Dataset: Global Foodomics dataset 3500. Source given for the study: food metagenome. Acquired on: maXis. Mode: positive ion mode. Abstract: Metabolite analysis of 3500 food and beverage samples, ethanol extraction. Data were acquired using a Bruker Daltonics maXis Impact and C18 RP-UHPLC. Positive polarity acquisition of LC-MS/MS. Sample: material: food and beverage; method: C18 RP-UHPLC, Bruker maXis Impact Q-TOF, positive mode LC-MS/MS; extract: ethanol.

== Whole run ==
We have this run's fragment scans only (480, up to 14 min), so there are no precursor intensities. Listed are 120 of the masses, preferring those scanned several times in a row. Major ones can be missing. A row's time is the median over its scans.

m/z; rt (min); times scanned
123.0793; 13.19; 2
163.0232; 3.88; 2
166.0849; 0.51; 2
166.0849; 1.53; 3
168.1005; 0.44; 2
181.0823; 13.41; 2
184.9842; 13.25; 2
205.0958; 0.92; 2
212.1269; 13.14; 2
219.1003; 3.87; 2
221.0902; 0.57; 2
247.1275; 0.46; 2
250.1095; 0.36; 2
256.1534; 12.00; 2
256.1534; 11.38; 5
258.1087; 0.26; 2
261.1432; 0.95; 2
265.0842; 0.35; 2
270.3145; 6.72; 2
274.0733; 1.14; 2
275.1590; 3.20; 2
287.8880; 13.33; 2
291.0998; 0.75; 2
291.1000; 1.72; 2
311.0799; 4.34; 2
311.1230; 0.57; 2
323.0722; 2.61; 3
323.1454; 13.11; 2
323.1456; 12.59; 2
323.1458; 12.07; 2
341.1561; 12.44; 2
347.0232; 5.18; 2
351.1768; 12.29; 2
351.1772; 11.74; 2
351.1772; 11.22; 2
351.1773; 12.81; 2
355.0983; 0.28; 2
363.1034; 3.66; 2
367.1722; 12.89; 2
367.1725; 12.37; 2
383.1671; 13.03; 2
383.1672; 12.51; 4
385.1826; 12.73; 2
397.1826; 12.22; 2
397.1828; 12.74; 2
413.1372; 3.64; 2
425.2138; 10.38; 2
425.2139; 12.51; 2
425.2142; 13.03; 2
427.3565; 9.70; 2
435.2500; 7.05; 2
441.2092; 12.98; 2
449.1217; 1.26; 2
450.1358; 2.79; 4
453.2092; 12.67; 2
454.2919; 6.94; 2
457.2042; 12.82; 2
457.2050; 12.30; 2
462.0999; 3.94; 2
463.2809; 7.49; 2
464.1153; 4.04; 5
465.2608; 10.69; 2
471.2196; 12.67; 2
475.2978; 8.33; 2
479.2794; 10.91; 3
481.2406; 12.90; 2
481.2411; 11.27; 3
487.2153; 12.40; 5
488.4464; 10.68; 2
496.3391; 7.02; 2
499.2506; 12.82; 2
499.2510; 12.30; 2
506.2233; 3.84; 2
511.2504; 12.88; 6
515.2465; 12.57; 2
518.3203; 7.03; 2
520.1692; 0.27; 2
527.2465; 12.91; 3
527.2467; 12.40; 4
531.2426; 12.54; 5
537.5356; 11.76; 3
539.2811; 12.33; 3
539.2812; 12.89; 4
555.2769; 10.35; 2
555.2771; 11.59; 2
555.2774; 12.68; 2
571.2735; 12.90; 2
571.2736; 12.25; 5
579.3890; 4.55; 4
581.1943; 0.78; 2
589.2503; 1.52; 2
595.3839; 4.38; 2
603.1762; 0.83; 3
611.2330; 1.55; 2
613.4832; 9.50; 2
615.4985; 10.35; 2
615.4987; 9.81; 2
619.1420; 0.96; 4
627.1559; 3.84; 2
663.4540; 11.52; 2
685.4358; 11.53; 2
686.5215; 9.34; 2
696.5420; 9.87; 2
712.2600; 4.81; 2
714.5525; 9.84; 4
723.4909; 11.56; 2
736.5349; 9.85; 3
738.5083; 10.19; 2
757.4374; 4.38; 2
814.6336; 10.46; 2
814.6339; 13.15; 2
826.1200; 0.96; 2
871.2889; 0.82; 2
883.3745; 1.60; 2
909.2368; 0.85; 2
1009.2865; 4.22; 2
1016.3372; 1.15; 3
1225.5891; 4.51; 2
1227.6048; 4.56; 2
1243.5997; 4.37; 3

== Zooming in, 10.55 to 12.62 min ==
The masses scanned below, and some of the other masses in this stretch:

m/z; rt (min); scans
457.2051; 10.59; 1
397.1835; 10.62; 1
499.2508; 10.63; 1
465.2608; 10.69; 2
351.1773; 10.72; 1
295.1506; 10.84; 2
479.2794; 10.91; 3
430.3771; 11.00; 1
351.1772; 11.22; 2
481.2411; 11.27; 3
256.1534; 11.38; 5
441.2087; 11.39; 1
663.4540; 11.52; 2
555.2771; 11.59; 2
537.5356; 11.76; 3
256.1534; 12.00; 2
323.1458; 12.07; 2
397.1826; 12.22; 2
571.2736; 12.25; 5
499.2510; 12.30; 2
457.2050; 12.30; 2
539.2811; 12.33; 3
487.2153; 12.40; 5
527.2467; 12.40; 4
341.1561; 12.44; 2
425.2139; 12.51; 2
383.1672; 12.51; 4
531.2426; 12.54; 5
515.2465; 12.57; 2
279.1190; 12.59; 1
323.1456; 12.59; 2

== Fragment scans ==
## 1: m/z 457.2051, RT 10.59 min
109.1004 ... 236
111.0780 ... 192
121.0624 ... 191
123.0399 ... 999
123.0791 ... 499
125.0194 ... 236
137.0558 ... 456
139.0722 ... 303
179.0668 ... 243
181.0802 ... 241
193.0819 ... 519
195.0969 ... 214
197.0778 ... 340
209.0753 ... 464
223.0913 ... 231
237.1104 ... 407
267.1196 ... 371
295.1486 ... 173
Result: Ion C20H34NaO10+, likely [M+Na]+ of C20H34O10; structure open.
Peaks:
109.1004 C8H13+
123.0791 C8H11O+
125.0194 C4H6NaO3+
137.0558 C6H10NaO2+
181.0802 C8H14NaO3+
195.0969 C9H16NaO3+
209.0753 C9H14NaO4+
223.0913 C10H16NaO4+
237.1104 C13H17O4+
295.1486 C14H24NaO5+

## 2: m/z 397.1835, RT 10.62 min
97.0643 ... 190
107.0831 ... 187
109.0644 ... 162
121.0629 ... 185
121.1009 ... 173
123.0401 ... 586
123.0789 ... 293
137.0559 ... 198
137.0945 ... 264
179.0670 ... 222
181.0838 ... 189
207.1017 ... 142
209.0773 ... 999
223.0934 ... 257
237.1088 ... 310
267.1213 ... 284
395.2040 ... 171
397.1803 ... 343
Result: Ion C18H30NaO8+, likely [M+Na]+ of C18H30O8; structure open. This scan alone may not settle the call.
Peaks:
97.0643 C6H9O+
109.0644 C7H9O+
121.1009 C9H13+
123.0789 C8H11O+
137.0559 C6H10NaO2+
137.0945 C9H13O+
207.1017 C12H15O3+
267.1213 C14H19O5+

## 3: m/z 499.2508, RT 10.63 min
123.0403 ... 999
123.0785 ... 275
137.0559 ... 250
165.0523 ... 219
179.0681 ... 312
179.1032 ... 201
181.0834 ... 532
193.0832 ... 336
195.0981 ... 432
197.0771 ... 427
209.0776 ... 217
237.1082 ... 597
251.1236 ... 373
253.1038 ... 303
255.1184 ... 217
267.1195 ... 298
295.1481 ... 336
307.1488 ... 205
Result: Formula candidates: C23H40NaO10+ 0.11. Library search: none.

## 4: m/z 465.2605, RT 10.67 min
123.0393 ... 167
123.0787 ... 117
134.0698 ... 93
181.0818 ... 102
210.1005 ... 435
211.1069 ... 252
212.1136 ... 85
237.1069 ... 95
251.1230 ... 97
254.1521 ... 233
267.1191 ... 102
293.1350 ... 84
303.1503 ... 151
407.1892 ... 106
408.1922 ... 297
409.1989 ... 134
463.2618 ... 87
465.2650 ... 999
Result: Mass differences fit C4H8 to 409.1989. No formula scored well. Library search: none.

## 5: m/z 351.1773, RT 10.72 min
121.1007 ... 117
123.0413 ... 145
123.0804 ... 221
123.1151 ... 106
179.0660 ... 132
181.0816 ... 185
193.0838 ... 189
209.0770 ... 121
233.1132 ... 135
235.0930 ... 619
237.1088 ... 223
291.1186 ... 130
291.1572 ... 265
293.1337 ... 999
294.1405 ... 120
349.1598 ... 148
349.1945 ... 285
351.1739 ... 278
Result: Ion C17H28NaO6+, likely [M+Na]+ of C17H28O6; structure open.
Peaks:
121.1007 C9H13+
123.0804 C8H11O+
123.1151 C9H15+
179.0660 C8H12NaO3+
181.0816 C8H14NaO3+
235.0930 C11H16NaO4+
291.1186 C14H20NaO5+ (C3H8O lost)
351.1739 precursor

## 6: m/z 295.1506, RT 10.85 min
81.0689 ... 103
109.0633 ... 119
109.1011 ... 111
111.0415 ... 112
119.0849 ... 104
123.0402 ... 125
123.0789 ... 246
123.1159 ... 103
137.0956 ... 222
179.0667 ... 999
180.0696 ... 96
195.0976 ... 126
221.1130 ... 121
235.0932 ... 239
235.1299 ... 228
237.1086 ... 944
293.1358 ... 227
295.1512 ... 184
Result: Tentative composition C23H19+. May be an in-source fragment. Much of the strong signal is not assigned to this ion.

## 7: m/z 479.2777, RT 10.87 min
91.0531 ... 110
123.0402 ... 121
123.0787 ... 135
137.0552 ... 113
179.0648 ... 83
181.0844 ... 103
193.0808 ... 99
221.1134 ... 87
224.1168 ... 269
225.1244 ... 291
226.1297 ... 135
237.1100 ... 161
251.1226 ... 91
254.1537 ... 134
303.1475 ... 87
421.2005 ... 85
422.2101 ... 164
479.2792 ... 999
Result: No formula scored well. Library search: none.

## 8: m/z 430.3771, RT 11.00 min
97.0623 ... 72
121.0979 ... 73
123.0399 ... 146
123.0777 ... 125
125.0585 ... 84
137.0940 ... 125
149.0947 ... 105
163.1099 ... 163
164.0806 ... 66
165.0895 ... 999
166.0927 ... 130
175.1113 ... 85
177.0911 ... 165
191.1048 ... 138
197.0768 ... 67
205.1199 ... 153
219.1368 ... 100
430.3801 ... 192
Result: Formula candidates: C27H48N3O+ 0.15. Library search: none.

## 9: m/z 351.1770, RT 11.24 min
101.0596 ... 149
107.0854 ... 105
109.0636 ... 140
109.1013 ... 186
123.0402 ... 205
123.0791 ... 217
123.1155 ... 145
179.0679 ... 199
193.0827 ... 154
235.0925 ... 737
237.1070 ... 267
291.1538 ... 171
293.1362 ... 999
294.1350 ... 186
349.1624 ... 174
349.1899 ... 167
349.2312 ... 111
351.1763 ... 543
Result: Ion C17H28NaO6+, likely [M+Na]+ of C17H28O6; structure open.
Peaks:
101.0596 C5H9O2+
107.0854 C8H11+
109.0636 C7H9O+
109.1013 C8H13+
123.0791 C8H11O+
123.1155 C9H15+
235.0925 C11H16NaO4+
291.1538 C15H24NaO4+ (C2H4O2 lost)
351.1763 precursor

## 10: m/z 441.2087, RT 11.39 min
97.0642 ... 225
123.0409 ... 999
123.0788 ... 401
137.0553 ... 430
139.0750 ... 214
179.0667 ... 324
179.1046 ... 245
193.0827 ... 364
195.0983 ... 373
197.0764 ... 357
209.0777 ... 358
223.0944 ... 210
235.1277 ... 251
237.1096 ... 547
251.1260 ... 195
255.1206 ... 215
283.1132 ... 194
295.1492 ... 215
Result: Mass differences fit C6H10O4 to 295.1492. Formula candidates: C20H34NaO9+ 0.13. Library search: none.

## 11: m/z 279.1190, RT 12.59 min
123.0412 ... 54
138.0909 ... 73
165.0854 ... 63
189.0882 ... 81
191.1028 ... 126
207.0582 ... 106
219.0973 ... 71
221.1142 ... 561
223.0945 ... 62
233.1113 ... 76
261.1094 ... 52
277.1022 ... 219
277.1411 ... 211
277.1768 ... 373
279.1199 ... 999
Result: Mass differences fit CH2O2 to 233.1113, C2H4O2 to 219.0973. No formula scored well. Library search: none.

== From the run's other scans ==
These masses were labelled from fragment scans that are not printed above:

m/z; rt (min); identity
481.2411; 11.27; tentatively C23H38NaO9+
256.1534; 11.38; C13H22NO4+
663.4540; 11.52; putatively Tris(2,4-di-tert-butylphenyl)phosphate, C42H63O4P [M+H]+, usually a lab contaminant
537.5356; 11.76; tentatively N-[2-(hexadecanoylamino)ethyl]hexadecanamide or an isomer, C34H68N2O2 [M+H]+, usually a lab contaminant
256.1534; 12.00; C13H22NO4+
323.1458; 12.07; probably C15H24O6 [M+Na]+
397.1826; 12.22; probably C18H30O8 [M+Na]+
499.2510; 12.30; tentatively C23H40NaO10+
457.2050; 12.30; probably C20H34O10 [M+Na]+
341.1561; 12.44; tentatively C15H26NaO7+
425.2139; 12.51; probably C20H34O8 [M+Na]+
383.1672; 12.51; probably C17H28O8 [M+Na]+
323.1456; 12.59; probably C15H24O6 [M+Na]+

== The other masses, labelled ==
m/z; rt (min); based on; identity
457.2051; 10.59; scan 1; probably C20H34O10 [M+Na]+
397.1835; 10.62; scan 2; probably C18H30O8 [M+Na]+
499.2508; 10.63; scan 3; unknown
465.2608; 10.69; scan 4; unknown
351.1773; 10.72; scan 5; probably C17H28O6 [M+Na]+
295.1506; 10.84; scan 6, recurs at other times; tentatively C23H19+ (the spectrum may be mixed) (perhaps background, or a peak's tail)
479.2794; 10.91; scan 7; unknown
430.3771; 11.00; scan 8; unknown
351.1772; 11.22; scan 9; probably C17H28O6 [M+Na]+
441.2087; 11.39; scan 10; unknown
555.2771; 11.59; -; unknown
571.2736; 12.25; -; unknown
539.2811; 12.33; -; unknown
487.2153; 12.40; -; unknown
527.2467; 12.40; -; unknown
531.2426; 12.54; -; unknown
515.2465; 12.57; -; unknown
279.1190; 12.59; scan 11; unknown